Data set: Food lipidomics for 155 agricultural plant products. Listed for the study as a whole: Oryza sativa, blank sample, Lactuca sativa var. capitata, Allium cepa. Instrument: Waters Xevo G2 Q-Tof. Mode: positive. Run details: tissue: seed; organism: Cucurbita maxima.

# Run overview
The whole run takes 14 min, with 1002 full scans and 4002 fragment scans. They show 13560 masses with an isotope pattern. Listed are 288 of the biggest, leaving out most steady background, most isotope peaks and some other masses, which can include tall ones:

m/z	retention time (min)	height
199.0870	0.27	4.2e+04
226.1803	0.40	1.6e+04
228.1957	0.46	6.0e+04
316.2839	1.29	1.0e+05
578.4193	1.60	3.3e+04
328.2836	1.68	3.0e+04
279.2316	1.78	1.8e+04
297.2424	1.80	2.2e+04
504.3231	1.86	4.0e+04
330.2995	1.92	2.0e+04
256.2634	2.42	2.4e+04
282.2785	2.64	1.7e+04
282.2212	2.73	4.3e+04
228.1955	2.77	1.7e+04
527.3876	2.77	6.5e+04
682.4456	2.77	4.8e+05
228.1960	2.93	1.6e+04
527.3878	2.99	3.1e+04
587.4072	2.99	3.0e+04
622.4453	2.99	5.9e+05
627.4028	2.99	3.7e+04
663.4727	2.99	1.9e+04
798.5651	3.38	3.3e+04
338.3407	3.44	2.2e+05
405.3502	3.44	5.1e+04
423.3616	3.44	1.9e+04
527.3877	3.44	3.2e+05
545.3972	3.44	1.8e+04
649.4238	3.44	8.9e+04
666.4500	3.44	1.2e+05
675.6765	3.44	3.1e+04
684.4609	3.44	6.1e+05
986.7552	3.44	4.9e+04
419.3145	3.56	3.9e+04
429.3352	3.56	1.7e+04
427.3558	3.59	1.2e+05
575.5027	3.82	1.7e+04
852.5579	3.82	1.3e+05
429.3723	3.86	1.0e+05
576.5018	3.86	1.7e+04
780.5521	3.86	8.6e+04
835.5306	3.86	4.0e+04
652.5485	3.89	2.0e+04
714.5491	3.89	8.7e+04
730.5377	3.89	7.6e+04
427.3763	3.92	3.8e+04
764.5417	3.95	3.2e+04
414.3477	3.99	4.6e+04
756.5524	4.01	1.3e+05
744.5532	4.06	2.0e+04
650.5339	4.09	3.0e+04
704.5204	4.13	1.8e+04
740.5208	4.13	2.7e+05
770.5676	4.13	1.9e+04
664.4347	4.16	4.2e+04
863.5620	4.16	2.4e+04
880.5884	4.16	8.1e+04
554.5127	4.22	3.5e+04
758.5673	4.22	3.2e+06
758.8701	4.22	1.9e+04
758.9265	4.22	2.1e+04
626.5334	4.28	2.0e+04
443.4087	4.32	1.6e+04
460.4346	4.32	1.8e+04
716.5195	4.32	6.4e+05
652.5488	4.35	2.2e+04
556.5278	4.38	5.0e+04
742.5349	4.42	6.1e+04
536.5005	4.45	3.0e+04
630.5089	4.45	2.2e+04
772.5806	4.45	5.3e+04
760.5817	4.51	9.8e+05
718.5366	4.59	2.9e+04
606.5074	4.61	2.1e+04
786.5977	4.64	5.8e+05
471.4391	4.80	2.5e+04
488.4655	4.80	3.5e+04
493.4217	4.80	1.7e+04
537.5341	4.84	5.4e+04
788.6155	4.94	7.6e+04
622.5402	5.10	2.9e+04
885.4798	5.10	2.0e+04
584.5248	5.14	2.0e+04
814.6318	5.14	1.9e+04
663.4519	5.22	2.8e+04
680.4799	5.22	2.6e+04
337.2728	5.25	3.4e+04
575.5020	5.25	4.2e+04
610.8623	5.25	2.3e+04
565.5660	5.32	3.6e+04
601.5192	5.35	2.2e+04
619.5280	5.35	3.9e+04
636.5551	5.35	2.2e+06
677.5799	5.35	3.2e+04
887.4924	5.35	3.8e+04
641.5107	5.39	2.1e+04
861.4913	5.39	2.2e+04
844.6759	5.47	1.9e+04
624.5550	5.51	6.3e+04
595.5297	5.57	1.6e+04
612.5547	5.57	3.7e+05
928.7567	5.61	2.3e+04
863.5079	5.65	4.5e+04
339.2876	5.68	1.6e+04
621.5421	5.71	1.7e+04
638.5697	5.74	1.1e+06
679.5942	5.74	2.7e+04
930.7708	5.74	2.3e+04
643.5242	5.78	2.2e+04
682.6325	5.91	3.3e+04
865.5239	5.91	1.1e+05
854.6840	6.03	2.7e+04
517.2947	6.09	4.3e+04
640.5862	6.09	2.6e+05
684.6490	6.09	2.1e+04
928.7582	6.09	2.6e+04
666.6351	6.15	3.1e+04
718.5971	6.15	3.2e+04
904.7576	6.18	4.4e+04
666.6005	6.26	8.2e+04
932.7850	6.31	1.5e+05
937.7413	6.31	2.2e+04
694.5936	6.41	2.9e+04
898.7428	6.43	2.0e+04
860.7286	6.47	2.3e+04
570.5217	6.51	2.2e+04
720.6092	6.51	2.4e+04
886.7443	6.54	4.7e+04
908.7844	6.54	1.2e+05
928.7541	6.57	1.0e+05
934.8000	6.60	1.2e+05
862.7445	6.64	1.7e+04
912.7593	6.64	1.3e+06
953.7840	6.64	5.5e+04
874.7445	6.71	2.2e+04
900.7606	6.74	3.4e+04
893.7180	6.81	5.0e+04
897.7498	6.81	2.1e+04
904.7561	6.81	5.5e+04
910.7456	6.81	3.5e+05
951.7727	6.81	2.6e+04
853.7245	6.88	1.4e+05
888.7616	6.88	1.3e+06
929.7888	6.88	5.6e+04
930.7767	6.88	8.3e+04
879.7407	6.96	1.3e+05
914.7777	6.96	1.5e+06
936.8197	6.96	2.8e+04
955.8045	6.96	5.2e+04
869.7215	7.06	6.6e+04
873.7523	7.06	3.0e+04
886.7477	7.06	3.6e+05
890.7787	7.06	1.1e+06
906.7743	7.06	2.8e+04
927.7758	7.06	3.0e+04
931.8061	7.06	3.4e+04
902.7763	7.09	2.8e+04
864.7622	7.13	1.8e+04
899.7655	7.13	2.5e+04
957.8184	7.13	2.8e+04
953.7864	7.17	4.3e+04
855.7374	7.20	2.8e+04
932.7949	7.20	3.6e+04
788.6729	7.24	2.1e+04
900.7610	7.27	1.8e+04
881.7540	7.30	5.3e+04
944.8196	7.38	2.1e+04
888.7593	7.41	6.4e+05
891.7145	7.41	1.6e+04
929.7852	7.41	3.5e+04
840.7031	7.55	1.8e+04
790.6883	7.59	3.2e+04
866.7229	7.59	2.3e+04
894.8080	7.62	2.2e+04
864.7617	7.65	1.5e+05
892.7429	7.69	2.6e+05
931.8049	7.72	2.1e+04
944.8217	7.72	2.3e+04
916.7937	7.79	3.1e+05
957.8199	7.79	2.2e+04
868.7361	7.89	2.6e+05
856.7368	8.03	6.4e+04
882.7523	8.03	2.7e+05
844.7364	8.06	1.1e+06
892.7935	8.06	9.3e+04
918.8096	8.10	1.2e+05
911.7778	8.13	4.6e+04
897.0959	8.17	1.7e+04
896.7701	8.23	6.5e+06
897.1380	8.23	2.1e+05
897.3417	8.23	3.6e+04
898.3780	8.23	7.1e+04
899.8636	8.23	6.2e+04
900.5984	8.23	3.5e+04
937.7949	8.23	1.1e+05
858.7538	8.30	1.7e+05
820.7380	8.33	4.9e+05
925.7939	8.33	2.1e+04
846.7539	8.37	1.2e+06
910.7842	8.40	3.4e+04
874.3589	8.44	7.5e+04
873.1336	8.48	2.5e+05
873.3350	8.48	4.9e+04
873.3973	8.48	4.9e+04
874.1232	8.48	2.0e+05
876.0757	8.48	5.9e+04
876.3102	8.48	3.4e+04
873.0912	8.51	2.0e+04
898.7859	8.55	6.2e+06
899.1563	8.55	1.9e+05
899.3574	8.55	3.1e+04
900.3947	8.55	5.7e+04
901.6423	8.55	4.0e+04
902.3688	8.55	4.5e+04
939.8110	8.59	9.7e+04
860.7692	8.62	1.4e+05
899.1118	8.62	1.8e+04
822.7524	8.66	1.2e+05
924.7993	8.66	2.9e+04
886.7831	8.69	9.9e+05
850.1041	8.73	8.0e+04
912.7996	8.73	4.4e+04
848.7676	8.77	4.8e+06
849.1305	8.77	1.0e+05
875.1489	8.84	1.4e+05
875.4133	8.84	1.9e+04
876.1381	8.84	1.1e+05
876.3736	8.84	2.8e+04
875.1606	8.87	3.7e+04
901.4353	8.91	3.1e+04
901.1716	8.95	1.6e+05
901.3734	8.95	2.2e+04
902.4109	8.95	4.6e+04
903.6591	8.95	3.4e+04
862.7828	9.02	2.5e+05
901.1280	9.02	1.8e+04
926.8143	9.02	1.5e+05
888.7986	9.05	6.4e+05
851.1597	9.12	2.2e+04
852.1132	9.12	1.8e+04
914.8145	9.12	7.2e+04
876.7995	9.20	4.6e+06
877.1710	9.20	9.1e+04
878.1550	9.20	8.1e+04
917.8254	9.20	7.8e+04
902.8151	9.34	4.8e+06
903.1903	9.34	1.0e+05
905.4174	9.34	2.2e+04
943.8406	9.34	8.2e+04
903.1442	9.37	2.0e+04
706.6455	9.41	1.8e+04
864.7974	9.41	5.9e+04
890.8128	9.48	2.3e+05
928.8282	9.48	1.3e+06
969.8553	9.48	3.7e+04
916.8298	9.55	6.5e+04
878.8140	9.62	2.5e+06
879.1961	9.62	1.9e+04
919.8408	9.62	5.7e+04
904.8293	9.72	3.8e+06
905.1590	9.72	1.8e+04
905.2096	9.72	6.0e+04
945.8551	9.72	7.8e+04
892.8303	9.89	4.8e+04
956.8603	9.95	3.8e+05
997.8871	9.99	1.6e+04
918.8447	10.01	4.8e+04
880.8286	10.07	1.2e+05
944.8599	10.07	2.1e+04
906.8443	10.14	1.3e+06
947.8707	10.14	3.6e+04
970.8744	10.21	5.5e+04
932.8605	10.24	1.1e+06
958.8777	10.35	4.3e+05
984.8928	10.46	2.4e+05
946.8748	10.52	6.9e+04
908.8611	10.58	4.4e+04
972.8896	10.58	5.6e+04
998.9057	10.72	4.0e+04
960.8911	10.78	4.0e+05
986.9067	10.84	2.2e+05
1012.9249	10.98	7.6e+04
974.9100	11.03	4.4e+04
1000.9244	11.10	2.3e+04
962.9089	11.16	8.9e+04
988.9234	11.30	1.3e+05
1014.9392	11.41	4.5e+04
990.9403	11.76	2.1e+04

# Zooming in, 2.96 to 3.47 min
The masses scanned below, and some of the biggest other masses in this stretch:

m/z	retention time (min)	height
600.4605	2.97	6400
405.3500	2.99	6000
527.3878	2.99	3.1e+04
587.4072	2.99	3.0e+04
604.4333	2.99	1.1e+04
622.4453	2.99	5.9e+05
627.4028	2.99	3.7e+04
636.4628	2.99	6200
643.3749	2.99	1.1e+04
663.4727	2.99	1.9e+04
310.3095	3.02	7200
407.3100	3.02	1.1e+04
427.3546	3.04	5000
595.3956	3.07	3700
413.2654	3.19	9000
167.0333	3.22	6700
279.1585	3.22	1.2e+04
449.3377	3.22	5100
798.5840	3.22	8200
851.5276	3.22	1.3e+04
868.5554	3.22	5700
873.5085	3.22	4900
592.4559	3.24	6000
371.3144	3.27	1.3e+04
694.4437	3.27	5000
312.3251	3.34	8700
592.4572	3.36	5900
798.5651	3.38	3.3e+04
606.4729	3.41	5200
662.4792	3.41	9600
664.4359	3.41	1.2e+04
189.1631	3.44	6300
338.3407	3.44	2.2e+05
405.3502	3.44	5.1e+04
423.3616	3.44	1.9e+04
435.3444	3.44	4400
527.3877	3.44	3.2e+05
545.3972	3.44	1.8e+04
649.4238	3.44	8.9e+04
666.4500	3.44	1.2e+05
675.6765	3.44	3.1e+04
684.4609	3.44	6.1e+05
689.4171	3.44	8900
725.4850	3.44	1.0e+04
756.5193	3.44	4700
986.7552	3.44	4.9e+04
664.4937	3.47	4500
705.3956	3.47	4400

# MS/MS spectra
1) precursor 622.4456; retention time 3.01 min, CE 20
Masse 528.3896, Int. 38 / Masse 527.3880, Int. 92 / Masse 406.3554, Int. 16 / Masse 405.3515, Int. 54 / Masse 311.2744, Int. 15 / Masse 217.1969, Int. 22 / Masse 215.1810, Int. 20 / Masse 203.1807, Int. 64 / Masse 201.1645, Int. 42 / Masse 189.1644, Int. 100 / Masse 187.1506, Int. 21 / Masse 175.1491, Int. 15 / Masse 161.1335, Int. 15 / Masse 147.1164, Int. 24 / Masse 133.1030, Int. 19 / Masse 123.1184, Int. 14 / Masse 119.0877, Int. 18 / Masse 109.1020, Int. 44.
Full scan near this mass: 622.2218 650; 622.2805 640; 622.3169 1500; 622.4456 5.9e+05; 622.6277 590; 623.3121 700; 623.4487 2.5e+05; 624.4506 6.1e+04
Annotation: Ion C39H60NO5+, likely [M+NH4]+ of C39H56O5; structure open.
Annotated peaks: m/z 527.3880 C37H51O2+; m/z 405.3515 C30H45+; m/z 311.2744 C23H35+; m/z 215.1810 C16H23+; m/z 203.1807 C15H23+; m/z 201.1645 C15H21+; m/z 189.1644 C14H21+; m/z 175.1491 C13H19+; m/z 161.1335 C12H17+; m/z 147.1164 C11H15+; m/z 109.1020 C8H13+

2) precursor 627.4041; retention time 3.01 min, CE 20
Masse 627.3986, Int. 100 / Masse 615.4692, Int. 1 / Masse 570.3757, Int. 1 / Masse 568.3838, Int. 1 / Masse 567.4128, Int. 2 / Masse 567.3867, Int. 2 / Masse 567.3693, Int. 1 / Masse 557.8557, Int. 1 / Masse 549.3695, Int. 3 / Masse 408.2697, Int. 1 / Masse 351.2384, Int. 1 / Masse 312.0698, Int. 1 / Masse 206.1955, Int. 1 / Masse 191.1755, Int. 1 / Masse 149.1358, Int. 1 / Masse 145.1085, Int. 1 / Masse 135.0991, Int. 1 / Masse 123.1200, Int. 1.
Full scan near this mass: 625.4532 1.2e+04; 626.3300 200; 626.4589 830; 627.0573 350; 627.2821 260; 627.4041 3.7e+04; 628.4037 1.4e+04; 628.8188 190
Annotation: Elutes with scan 1, and together they fit one molecule, C39H56O5, as [M+NH4]+ there and [M+Na]+ here. The ion is then C39H56NaO5+.

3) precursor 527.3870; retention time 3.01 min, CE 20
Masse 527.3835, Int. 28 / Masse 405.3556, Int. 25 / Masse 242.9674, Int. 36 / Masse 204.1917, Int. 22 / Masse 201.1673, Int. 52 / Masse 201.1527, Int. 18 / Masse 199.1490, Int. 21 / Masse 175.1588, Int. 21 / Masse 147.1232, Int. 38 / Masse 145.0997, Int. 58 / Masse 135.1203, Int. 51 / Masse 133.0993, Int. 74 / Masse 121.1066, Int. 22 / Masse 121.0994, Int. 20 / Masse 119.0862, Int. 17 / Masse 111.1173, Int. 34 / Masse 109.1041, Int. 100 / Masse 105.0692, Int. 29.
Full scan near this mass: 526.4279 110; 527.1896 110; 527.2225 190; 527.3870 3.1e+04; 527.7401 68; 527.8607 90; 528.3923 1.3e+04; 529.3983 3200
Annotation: Comes out with scan 1, whose fragments include this mass, so it may be a piece formed before the scan. Without that clue: By mass alone: 147.1232 C5H15N4O+, 119.0862 C9H11+, 111.1173 C8H15+.

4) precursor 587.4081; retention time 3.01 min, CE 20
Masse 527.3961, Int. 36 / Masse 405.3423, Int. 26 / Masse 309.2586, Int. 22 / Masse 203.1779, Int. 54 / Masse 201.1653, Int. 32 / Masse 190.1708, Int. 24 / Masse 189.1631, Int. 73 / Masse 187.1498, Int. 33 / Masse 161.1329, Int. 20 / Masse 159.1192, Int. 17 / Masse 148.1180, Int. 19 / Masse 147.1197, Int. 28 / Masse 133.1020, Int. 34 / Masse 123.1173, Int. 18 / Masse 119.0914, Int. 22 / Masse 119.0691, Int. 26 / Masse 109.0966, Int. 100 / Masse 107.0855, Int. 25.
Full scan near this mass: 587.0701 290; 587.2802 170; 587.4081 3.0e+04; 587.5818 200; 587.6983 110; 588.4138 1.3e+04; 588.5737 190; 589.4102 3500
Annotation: By mass alone: 161.1329 C12H17+, 133.1020 C10H13+, 123.1173 C9H15+, 119.0691 C5H11O3+, 107.0855 C8H11+.

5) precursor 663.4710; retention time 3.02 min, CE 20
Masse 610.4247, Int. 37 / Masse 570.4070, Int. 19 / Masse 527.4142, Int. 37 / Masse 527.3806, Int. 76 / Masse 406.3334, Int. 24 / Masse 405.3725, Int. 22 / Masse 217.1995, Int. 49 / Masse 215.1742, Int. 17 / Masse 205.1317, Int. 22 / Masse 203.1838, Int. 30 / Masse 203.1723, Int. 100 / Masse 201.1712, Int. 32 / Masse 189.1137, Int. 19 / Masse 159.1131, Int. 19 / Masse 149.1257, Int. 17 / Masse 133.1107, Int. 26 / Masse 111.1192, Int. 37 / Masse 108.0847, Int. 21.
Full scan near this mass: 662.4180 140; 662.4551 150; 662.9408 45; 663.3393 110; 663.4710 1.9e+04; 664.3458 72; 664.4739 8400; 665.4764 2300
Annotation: Composition C41H63N2O5+; not identified further. Another ion of the same compound would help confirm this.
Annotated peaks: m/z 610.4247 C41H56NO3+; m/z 527.4142 C37H53NO+•; m/z 527.3806 C32H51N2O4+; m/z 406.3334 C25H44NO3+; m/z 405.3725 C27H49O2+; m/z 215.1742 C11H23N2O2+; m/z 189.1137 C12H15NO+•; m/z 159.1131 C7H15N2O2+

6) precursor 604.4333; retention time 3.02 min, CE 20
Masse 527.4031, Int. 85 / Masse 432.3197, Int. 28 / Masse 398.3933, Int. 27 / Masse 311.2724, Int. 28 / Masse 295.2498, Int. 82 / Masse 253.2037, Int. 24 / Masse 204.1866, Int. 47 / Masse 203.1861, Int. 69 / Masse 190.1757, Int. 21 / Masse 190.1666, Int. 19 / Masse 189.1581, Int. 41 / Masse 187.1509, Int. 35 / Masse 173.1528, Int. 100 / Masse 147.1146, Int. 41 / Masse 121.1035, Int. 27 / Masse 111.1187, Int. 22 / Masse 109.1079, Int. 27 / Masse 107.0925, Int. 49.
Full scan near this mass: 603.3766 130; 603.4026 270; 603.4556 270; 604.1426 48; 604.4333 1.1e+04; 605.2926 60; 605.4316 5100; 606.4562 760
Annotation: Composition C39H58NO4+; not identified further. Another ion of the same compound would help confirm this.

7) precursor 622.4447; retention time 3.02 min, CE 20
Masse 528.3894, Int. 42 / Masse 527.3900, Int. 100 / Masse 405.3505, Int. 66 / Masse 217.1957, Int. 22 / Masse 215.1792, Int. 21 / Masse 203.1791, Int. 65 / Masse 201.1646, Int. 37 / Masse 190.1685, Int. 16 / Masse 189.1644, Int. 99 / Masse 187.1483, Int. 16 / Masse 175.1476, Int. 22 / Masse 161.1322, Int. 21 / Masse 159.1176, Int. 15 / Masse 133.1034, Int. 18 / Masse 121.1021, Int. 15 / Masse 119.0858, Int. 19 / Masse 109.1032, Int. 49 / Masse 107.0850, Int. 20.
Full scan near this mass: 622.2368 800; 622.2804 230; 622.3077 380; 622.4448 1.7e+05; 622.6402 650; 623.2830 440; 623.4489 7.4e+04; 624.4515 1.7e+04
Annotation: Ion C39H60NO5+, likely [M+NH4]+ of C39H56O5; structure open.
Annotated peaks: m/z 527.3900 C37H51O2+; m/z 405.3505 C30H45+; m/z 217.1957 C16H25+; m/z 215.1792 C16H23+; m/z 203.1791 C15H23+; m/z 201.1646 C15H21+; m/z 189.1644 C14H21+; m/z 187.1483 C14H19+; m/z 175.1476 C13H19+; m/z 161.1322 C12H17+; m/z 159.1176 C12H15+; m/z 121.1021 C9H13+; m/z 119.0858 C9H11+; m/z 107.0850 C8H11+

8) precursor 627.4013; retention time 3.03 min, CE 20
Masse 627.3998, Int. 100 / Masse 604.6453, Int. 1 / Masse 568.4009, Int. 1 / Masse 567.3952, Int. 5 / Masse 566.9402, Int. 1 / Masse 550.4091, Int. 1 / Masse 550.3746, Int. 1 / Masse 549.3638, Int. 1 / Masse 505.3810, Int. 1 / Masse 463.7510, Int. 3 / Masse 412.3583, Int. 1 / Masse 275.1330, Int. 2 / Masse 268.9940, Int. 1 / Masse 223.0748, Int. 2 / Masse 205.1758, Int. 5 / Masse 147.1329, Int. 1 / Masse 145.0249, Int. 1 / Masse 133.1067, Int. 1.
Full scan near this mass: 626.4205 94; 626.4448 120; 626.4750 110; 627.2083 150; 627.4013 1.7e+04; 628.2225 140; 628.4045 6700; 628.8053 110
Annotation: Elutes with scan 1, and the two masses fit one molecule, C39H56O5, as [M+NH4]+ there and [M+Na]+ here. That would make the ion C39H56NaO5+.

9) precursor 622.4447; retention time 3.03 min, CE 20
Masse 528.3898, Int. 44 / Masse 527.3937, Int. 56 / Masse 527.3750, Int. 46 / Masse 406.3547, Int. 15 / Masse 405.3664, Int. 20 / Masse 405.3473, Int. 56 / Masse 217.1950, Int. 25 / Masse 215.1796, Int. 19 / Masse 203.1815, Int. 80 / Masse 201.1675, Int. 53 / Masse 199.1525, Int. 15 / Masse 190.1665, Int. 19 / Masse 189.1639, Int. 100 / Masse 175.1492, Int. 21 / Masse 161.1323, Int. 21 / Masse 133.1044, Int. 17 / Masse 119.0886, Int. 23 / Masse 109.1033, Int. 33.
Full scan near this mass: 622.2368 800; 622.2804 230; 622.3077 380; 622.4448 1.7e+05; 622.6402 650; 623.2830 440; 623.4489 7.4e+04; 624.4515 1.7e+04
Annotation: Composition C39H60NO5+; not identified further.
Annotated peaks: m/z 527.3937 C33H53NO4+•; m/z 527.3750 C33H51O5+; m/z 406.3547 C22H48NO5+; m/z 217.1950 C16H25+; m/z 215.1796 C16H23+; m/z 189.1639 C14H21+; m/z 175.1492 C13H19+; m/z 161.1323 C12H17+

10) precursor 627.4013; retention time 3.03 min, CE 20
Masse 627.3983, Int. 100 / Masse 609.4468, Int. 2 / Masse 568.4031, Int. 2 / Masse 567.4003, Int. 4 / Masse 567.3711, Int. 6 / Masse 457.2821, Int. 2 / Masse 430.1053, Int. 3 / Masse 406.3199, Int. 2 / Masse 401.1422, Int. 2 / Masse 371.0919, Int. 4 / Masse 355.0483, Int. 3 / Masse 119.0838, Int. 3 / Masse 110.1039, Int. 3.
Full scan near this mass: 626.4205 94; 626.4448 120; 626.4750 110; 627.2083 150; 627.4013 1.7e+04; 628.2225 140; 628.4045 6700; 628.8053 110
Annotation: Appears at about the same time as scan 1, and the two masses fit one molecule, C39H56O5, as [M+NH4]+ there and [M+Na]+ here. That would make the ion C39H56NaO5+.

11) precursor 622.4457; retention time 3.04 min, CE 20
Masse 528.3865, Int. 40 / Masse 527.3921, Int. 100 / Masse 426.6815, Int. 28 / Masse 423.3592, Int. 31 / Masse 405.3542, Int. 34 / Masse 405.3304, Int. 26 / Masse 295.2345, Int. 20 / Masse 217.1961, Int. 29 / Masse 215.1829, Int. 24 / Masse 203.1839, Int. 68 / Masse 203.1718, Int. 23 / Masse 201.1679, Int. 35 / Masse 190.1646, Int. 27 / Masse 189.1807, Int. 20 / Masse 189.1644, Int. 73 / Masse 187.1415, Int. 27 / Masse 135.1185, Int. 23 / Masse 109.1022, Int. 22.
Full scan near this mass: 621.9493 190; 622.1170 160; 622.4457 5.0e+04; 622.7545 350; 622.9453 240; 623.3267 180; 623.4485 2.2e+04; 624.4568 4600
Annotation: By mass alone: 109.1022 C8H13+.

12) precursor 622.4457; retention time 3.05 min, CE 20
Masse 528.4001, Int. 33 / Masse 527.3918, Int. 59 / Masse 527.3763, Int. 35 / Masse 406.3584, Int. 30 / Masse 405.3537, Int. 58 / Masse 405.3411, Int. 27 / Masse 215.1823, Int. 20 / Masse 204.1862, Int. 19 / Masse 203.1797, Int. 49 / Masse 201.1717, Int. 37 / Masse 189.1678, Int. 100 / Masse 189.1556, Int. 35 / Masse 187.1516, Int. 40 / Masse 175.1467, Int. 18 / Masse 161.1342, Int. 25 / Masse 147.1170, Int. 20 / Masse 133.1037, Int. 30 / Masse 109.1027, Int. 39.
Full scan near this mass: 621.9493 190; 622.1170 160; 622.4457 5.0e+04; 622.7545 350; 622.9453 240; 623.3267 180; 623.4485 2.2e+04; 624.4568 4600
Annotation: Ion formula probably C39H60NO5+.
Annotated peaks: m/z 528.4001 C37H52O2+•; m/z 527.3918 C37H51O2+; m/z 406.3584 C30H46+•; m/z 405.3537 C30H45+; m/z 405.3411 C29H43N+•; m/z 204.1862 C15H24+•; m/z 203.1797 C15H23+; m/z 147.1170 C11H15+

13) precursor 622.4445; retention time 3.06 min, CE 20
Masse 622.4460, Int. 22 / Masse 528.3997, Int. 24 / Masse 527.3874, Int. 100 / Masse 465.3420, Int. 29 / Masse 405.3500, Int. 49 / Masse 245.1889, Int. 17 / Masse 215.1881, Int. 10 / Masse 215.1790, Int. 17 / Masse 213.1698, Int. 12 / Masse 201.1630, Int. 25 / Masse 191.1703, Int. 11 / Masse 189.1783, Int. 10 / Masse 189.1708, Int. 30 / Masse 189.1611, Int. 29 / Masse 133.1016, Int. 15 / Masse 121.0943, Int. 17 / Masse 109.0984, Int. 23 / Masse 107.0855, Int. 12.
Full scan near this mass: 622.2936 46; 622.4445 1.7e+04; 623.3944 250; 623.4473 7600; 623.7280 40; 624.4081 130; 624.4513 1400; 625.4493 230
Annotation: Ion formula probably C39H60NO5+.
Annotated peaks: m/z 622.4460 C39H60NO5+ (precursor); m/z 528.3997 C37H52O2+•; m/z 527.3874 C37H51O2+; m/z 465.3420 C27H47NO5+•; m/z 405.3500 C30H45+; m/z 245.1889 C17H25O+; m/z 215.1790 C16H23+; m/z 201.1630 C15H21+; m/z 133.1016 C10H13+; m/z 107.0855 C8H11+

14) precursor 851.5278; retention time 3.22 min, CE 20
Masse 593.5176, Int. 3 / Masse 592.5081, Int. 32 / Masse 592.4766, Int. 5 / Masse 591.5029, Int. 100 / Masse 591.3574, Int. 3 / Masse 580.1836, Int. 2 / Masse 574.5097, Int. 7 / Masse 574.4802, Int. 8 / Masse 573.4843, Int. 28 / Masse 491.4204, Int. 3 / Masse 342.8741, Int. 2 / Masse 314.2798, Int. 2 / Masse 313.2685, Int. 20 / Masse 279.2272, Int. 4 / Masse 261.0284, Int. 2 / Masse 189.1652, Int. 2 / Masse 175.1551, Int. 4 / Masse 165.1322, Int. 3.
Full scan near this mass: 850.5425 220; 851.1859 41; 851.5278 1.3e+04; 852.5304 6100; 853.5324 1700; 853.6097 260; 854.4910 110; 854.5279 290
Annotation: Likely the lipid PI 34:2;O (C43H79O14P, [M+H]+).
Annotated peaks: m/z 573.4843 C37H65O4+

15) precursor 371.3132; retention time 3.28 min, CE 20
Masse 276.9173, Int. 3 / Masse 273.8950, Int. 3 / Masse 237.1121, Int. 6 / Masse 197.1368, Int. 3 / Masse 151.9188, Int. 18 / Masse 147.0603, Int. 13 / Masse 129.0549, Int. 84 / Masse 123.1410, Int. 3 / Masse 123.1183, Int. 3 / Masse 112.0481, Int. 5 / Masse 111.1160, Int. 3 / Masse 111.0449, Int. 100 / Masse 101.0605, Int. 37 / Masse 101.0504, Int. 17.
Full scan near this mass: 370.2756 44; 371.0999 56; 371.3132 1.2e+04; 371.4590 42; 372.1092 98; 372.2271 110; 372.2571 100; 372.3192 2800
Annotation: [M+H]+ of C22H42O4; best candidate, uncertain: Di(2-ethylhexyl) adipate, CCCCC(CC)COC(=O)CCCCC(=O)OCC(CC)CCCC. Class: Fatty Acyls. This scan alone may not settle the call.
Annotated peaks: m/z 129.0549 C6H9O3+; m/z 111.0449 C6H7O2+; m/z 101.0605 C5H9O2+
Candidates for C22H42O4 [M+H]+, with the chance of each: 52% Di(2-ethylhexyl) adipate, CCCCC(CC)COC(=O)CCCCC(=O)OCC(CC)CCCC; 9% Dioctyl adipate, CCCCCCCCOC(=O)CCCCC(=O)OCCCCCCCC; 39% not listed

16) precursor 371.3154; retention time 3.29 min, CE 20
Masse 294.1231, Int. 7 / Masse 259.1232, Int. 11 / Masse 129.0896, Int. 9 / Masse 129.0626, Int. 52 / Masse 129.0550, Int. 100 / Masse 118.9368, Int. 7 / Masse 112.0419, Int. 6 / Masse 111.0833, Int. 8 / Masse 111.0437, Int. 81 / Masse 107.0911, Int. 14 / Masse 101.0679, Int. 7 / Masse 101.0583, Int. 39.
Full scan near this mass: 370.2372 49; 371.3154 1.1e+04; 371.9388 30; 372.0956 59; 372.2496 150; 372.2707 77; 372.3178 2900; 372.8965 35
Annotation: Composition C22H43O4+; not identified further.
Annotated peaks: m/z 129.0550 C6H9O3+; m/z 111.0437 C6H7O2+

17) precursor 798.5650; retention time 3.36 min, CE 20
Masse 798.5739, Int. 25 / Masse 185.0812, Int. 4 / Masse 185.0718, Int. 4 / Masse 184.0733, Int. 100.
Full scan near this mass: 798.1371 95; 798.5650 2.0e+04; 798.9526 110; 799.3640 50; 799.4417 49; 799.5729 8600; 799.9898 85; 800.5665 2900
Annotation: Ion C44H81NO9P+, likely [M+H]+ of C44H80NO9P; structure open. Class: Glycerophospholipids.
Annotated peaks: m/z 798.5739 C44H81NO9P+ (precursor); m/z 184.0733 C5H15NO4P+

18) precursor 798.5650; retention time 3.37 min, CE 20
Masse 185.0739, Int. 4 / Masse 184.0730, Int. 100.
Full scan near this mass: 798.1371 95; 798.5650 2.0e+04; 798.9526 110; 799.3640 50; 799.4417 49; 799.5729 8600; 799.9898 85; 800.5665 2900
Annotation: Ion C44H81NO9P+, likely [M+H]+ of C44H80NO9P; structure open. Class: Glycerophospholipids.
Annotated peaks: m/z 184.0730 C5H15NO4P+

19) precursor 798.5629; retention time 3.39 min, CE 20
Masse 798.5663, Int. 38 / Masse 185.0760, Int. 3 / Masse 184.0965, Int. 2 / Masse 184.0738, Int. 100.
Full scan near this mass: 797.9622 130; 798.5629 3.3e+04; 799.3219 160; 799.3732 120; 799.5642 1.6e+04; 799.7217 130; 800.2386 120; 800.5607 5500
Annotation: Ion C44H81NO9P+, likely [M+H]+ of C44H80NO9P; structure open.
Annotated peaks: m/z 798.5663 C44H81NO9P+ (precursor); m/z 184.0738 C5H15NO4P+

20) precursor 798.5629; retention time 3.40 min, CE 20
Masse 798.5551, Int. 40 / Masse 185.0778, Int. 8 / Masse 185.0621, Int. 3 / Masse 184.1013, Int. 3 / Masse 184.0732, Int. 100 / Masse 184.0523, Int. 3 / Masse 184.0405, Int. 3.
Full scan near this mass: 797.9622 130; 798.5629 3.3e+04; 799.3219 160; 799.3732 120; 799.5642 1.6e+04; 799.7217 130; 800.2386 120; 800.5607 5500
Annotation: Ion C44H81NO9P+, likely [M+H]+ of C44H80NO9P; structure open. Class: Glycerophospholipids.
Annotated peaks: m/z 798.5551 C44H81NO9P+ (precursor); m/z 184.0732 C5H15NO4P+

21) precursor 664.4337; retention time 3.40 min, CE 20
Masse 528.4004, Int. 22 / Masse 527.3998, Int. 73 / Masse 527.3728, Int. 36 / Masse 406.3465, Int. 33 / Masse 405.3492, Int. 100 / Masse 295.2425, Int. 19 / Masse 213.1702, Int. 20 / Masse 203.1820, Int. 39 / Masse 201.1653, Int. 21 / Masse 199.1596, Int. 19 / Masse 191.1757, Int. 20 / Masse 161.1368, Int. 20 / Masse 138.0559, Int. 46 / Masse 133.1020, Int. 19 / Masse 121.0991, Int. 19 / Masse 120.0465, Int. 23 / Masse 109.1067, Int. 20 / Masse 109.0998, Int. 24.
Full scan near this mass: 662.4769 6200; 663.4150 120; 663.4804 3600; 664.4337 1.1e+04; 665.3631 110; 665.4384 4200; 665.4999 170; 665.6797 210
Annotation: By mass alone: 138.0559 C7H8NO2+, 133.1020 C10H13+.

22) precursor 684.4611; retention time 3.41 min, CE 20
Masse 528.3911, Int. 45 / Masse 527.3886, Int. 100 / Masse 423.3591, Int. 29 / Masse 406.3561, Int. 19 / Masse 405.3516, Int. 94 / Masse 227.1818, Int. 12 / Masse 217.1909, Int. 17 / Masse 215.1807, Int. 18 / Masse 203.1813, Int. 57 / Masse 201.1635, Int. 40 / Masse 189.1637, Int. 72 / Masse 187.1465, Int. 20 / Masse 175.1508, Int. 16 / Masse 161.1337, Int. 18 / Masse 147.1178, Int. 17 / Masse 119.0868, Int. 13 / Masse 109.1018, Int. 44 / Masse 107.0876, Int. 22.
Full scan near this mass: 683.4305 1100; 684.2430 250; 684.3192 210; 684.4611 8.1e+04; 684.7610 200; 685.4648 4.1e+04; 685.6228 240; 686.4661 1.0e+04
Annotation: Ion C44H62NO5+, likely [M+NH4]+ of C44H58O5; structure open.
Annotated peaks: m/z 527.3886 C37H51O2+; m/z 423.3591 C30H47O+; m/z 405.3516 C30H45+; m/z 215.1807 C16H23+; m/z 201.1635 C15H21+; m/z 189.1637 C14H21+; m/z 161.1337 C12H17+; m/z 147.1178 C11H15+; m/z 109.1018 C8H13+
Candidates for C44H58O5 [M+NH4]+, with the chance of each: 44% 3,29-Dibenzoyl Rarounitriol, CC1(COC(=O)c2ccccc2)CCC2(C)CCC3(C)C4=C(CCC3(C)C2C1)C1(C)CCC(OC(=O)c2ccccc2)C(C)(C)C1CC4O; 56% not listed

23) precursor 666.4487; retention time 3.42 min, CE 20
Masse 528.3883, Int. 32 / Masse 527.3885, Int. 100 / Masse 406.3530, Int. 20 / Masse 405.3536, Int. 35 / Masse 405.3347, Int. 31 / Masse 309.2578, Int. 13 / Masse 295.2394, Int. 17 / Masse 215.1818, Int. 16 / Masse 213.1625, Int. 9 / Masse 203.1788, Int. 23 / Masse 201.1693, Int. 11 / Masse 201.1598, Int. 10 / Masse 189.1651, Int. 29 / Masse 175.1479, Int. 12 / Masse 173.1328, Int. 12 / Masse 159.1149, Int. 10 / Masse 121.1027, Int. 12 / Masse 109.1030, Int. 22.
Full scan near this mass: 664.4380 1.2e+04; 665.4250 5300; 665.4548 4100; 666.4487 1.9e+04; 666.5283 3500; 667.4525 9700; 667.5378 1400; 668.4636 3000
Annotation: Ion C44H60NO4+, likely [M+NH4]+ of C44H56O4; structure open.
Annotated peaks: m/z 527.3885 C37H51O2+; m/z 405.3536 C30H45+; m/z 405.3347 C26H45O3+; m/z 309.2578 C23H33+; m/z 213.1625 C16H21+; m/z 203.1788 C15H23+; m/z 189.1651 C14H21+; m/z 175.1479 C13H19+; m/z 173.1328 C13H17+
Candidates for C44H56O4 [M+NH4]+, with the chance of each: 27% 3,29-O-Dibenzoyloxykarounidiol, CC1(COC(=O)c2ccccc2)CCC2(C)CCC3(C)C4=CCC5C(C)(CCC(OC(=O)c6ccccc6)C5(C)C)C4=CCC3(C)C2C1; 13% CC(C)=CCCC(COC(=O)c1ccccc1)C1CCC2(C)C3=CCC4C(C)(C)C(OC(=O)c5ccccc5)CCC45CC35CCC12C; 60% not listed

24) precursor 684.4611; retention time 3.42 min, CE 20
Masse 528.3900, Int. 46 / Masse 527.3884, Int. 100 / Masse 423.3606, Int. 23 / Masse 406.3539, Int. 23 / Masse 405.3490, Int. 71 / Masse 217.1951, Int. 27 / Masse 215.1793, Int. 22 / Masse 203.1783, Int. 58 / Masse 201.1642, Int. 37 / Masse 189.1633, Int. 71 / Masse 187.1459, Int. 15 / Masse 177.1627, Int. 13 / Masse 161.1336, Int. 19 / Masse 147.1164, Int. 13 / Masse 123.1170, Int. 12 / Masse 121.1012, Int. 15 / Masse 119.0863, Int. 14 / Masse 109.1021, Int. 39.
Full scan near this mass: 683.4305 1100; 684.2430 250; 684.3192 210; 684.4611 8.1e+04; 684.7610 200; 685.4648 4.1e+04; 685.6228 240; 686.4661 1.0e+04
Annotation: Ion C44H62NO5+, likely [M+NH4]+ of C44H58O5; structure open.
Annotated peaks: m/z 527.3884 C37H51O2+; m/z 423.3606 C30H47O+; m/z 405.3490 C30H45+; m/z 217.1951 C16H25+; m/z 215.1793 C16H23+; m/z 203.1783 C15H23+; m/z 201.1642 C15H21+; m/z 189.1633 C14H21+; m/z 177.1627 C13H21+; m/z 161.1336 C12H17+; m/z 147.1164 C11H15+; m/z 123.1170 C9H15+; m/z 121.1012 C9H13+; m/z 119.0863 C9H11+; m/z 109.1021 C8H13+
Candidates for C44H58O5 [M+NH4]+, with the chance of each: 44% 3,29-Dibenzoyl Rarounitriol, CC1(COC(=O)c2ccccc2)CCC2(C)CCC3(C)C4=C(CCC3(C)C2C1)C1(C)CCC(OC(=O)c2ccccc2)C(C)(C)C1CC4O; 56% not listed

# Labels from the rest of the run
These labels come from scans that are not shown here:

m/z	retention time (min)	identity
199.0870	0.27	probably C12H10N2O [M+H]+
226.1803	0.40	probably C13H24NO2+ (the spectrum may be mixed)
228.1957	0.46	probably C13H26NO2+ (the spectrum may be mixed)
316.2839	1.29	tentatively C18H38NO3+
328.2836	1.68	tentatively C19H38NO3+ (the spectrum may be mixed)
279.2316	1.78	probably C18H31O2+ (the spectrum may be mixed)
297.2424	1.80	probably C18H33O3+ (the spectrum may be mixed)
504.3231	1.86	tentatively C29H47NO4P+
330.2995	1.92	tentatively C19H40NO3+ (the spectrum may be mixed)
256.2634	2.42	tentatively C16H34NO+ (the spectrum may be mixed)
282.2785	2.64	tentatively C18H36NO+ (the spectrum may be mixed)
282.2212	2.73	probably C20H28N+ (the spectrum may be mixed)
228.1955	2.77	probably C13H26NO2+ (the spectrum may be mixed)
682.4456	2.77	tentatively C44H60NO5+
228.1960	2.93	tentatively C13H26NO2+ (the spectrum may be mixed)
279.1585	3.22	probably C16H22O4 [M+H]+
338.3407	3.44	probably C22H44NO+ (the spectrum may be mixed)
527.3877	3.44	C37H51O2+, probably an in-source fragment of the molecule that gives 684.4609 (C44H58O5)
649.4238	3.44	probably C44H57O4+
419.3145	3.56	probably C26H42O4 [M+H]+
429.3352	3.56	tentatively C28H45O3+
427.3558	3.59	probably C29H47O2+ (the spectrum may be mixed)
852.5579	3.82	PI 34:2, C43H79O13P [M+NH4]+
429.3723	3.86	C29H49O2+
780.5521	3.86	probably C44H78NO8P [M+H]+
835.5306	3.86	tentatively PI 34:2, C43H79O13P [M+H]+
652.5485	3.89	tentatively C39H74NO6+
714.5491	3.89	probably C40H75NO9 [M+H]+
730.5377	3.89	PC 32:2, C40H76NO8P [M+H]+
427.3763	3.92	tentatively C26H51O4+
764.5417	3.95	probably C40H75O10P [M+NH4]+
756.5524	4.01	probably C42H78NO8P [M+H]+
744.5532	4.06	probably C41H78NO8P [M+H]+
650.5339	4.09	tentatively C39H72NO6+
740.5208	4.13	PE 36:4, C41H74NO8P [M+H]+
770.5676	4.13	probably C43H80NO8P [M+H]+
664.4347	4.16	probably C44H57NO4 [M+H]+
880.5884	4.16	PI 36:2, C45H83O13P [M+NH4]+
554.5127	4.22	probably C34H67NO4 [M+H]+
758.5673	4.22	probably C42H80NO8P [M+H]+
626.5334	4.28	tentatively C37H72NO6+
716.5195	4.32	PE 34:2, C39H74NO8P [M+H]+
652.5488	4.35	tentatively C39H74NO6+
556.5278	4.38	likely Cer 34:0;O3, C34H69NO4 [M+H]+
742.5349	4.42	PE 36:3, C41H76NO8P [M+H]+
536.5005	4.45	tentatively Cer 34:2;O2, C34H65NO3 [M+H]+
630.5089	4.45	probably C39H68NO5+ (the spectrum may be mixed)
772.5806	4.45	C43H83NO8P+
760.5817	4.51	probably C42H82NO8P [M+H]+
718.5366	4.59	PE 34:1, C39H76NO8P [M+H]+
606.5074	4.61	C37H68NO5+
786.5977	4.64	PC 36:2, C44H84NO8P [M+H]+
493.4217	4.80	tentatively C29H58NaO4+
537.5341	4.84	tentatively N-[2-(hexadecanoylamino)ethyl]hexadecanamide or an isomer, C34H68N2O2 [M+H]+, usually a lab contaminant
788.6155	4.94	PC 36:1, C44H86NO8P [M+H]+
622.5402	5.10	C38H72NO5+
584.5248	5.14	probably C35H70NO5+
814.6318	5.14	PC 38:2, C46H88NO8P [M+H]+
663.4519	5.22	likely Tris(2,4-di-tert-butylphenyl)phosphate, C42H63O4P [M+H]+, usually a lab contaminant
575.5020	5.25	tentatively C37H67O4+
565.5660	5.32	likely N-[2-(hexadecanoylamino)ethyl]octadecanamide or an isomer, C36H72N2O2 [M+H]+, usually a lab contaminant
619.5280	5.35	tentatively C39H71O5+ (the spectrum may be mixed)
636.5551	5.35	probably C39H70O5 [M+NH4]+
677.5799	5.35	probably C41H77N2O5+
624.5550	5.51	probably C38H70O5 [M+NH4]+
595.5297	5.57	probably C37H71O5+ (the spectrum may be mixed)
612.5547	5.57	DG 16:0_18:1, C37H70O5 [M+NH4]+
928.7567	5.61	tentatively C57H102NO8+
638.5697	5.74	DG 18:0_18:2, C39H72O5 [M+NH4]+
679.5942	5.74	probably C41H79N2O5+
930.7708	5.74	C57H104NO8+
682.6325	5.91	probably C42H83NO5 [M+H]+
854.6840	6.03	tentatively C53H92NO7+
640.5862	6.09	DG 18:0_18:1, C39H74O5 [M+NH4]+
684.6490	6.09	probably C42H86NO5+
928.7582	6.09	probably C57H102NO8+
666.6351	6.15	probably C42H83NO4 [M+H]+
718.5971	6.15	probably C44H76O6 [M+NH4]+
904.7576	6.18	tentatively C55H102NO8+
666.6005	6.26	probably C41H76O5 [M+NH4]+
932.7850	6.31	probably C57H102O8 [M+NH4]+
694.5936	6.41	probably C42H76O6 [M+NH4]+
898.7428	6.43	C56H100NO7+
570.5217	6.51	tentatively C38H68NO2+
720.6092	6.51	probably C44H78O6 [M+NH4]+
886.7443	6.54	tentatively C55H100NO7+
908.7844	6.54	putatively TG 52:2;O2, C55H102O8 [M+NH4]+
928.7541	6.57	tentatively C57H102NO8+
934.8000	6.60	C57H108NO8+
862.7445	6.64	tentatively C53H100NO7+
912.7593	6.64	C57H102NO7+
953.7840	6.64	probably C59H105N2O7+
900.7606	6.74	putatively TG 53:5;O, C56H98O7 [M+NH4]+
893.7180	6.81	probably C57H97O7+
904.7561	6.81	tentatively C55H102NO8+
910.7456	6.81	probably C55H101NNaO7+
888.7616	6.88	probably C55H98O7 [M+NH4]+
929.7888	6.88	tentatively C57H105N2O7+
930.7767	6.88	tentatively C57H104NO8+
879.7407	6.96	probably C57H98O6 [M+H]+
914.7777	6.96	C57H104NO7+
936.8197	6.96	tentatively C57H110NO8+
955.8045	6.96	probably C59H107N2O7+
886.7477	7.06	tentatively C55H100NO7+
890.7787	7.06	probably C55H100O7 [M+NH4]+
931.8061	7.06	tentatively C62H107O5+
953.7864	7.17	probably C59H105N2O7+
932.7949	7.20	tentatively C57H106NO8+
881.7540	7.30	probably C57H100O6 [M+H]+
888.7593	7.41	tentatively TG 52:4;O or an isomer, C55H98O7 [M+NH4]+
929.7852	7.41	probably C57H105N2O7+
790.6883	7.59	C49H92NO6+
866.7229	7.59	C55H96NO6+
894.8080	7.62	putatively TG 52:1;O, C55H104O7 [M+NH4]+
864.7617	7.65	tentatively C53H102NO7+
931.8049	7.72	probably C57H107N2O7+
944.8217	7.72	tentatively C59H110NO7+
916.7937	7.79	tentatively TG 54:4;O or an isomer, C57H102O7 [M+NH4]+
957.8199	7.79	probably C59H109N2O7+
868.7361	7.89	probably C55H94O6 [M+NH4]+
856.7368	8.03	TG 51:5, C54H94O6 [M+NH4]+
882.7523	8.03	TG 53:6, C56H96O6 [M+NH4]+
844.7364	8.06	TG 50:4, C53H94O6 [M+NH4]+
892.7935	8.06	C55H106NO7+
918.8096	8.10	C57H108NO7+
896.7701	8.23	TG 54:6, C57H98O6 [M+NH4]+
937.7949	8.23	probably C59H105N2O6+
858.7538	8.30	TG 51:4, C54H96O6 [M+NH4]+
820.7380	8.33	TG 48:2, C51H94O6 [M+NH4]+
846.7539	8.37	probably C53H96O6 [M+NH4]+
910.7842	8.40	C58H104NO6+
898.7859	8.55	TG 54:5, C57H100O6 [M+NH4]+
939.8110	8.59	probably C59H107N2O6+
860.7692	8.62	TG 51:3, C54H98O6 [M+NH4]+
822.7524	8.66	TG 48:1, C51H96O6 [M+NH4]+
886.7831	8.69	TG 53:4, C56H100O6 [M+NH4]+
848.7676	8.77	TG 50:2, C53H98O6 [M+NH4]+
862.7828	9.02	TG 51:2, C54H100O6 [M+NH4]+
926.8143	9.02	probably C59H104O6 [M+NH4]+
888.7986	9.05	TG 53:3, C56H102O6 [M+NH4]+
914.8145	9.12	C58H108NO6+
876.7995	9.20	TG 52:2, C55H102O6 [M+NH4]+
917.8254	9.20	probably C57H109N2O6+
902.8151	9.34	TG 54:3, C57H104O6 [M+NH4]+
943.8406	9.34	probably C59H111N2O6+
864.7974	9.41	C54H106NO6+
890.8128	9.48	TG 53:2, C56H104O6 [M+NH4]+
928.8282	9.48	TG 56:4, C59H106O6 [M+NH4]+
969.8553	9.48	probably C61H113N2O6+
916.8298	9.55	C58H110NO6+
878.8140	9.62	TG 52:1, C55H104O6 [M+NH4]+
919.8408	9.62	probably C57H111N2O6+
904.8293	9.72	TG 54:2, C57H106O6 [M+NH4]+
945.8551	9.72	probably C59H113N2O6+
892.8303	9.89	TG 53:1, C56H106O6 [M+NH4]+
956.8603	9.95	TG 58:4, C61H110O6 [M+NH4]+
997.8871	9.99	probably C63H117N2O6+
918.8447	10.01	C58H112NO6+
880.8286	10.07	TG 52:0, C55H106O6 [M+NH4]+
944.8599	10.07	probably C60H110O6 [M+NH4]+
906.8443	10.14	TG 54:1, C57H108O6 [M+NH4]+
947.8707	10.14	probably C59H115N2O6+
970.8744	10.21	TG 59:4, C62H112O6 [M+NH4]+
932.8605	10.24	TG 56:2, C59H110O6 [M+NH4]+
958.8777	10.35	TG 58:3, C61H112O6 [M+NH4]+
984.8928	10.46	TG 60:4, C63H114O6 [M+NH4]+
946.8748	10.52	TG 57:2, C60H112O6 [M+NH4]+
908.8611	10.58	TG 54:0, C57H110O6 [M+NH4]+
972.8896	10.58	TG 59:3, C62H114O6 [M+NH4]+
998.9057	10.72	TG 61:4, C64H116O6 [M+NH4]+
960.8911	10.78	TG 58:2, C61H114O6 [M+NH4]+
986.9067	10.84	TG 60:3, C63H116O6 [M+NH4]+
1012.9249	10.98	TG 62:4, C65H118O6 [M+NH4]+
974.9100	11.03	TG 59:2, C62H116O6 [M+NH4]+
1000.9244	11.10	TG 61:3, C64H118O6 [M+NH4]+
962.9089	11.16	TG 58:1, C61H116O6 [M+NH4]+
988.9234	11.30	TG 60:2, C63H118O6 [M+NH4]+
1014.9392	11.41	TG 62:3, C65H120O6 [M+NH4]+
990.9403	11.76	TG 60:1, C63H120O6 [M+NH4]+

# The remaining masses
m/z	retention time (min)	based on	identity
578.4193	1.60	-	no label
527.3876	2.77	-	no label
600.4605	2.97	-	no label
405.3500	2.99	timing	probably an in-source fragment of the molecule that gives 622.4453 (C39H56O5)
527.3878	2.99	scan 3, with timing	probably an in-source fragment of the molecule that gives 622.4453 (C39H56O5)
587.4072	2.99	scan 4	no label
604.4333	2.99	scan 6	probably C39H58NO4+
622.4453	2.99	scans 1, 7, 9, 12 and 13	probably C39H56O5 [M+NH4]+
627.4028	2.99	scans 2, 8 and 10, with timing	probably [M+Na]+ of the molecule that gives 622.4453 (C39H56O5)
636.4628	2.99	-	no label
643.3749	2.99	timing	probably [M+K]+ of the molecule that gives 622.4453 (C39H56O5)
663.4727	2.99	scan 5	probably C41H63N2O5+
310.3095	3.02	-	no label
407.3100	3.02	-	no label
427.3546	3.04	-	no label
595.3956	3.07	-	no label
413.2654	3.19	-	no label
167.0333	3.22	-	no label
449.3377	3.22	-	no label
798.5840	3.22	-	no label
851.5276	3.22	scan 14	likely PI 34:2;O, C43H79O14P [M+H]+
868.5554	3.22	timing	probably [M+NH4]+ of the molecule that gives 851.5276 (likely PI 34:2;O)
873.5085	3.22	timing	probably [M+Na]+ of the molecule that gives 851.5276 (likely PI 34:2;O)
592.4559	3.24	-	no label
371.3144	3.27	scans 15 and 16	tentatively Di(2-ethylhexyl) adipate, C22H42O4 [M+H]+, usually a lab contaminant
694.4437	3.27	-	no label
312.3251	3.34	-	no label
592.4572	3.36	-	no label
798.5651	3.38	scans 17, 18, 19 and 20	probably C44H80NO9P [M+H]+
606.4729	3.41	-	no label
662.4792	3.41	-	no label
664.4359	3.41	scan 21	no label
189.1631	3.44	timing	probably an in-source fragment of the molecule that gives 684.4609 (C44H58O5)
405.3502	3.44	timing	probably an in-source fragment of the molecule that gives 684.4609 (C44H58O5)
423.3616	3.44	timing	probably an in-source fragment of the molecule that gives 684.4609 (C44H58O5)
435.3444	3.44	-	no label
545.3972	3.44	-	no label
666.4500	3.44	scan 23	probably C44H56O4 [M+NH4]+
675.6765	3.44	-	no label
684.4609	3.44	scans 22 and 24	probably C44H58O5 [M+NH4]+
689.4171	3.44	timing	probably [M+Na]+ of the molecule that gives 684.4609 (C44H58O5)
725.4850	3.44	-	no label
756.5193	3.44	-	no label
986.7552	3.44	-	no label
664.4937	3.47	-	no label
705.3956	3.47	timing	probably [M+K]+ of the molecule that gives 684.4609 (C44H58O5)
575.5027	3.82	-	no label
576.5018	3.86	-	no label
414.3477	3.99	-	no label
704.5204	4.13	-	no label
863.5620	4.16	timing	probably [M+H]+ of the molecule that gives 880.5884 (PI 36:2)
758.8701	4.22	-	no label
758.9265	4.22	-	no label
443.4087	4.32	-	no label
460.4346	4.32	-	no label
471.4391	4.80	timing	probably [M+H]+ of the molecule that gives 493.4217 (tentatively C29H58O4)
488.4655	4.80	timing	probably [M+NH4]+ of the molecule that gives 493.4217 (tentatively C29H58O4)
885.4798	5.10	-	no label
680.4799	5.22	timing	probably [M+NH4]+ of the molecule that gives 663.4519 (likely Tris(2,4-di-tert-butylphenyl)phosphate), usually a lab contaminant
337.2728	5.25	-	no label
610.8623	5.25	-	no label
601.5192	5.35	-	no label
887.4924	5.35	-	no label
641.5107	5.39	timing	probably [M+Na]+ of the molecule that gives 636.5551 (C39H70O5)
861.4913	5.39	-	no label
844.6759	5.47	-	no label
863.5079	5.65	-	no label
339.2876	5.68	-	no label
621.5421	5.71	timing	probably [M+H]+ of the molecule that gives 638.5697 (DG 18:0_18:2)
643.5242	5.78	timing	probably [M+Na]+ of the molecule that gives 638.5697 (DG 18:0_18:2)
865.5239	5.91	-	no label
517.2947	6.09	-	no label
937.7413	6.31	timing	probably [M+Na]+ of the molecule that gives 932.7850 (C57H102O8)
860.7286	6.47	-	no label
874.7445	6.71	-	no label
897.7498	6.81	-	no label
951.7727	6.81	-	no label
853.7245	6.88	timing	probably [M+H-H2O]+ of the molecule that gives 888.7616 (C55H98O7)
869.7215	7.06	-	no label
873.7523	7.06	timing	probably [M+H]+ of the molecule that gives 890.7787 (C55H100O7)
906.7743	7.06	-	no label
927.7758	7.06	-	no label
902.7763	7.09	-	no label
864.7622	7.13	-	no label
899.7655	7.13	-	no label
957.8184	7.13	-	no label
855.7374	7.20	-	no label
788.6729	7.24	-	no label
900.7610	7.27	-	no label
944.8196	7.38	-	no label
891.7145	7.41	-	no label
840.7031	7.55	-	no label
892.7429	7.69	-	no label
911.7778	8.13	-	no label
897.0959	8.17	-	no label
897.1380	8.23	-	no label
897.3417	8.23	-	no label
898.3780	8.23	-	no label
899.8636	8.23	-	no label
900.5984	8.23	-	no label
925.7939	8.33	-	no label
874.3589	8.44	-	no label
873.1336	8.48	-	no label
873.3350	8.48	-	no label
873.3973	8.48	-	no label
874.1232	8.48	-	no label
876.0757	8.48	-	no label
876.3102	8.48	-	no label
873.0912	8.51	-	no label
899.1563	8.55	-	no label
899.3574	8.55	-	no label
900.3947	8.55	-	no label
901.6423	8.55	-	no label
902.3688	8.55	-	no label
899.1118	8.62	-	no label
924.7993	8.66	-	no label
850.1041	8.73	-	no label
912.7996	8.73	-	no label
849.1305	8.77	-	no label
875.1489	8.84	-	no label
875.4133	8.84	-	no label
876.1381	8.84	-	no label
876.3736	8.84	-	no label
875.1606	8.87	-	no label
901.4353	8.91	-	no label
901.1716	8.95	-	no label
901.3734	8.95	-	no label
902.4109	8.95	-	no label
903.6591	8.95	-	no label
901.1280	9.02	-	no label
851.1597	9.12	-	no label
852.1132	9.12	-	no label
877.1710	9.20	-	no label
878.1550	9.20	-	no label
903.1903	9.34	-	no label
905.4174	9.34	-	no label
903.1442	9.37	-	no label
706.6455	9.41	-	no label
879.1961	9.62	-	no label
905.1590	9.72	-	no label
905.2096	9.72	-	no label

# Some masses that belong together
- At 2.99 min, 5 masses probably come from one molecule, C39H56O5: 622.4453 [M+NH4]+, 627.4028 [M+Na]+, 643.3749 [M+K]+, 405.3500 fragment and 527.3878 fragment.
- At 3.22 min, 3 masses probably come from one molecule, likely PI 34:2;O (C43H79O14P): 851.5276 [M+H]+, 873.5085 [M+Na]+ and 868.5554 [M+NH4]+.
- At 3.44 min, 7 masses probably come from one molecule, C44H58O5: 684.4609 [M+NH4]+, 689.4171 [M+Na]+, 705.3956 [M+K]+, 189.1631 fragment, 405.3502 fragment, 423.3616 fragment and 527.3877 fragment.
- At 4.16 min, 2 masses probably come from one molecule, PI 36:2 (C45H83O13P): 880.5884 [M+NH4]+ and 863.5620 [M+H]+.
- At 4.80 min, 3 masses probably come from one molecule, C29H58O4: 493.4217 [M+Na]+, 471.4391 [M+H]+ and 488.4655 [M+NH4]+.
- At 5.22 min, 2 masses probably come from one molecule, likely Tris(2,4-di-tert-butylphenyl)phosphate (C42H63O4P), usually a lab contaminant: 663.4519 [M+H]+ and 680.4799 [M+NH4]+.
- At 5.35 min, 2 masses probably come from one molecule, C39H70O5: 636.5551 [M+NH4]+ and 641.5107 [M+Na]+.
- At 5.74 min, 3 masses probably come from one molecule, DG 18:0_18:2 (C39H72O5): 638.5697 [M+NH4]+, 621.5421 [M+H]+ and 643.5242 [M+Na]+.
- At 6.31 min, 2 masses probably come from one molecule, C57H102O8: 932.7850 [M+NH4]+ and 937.7413 [M+Na]+.
- At 6.88 min, 2 masses probably come from one molecule, C55H98O7: 888.7616 [M+NH4]+ and 853.7245 [M+H-H2O]+.
- At 7.06 min, 2 masses probably come from one molecule, C55H100O7: 890.7787 [M+NH4]+ and 873.7523 [M+H]+.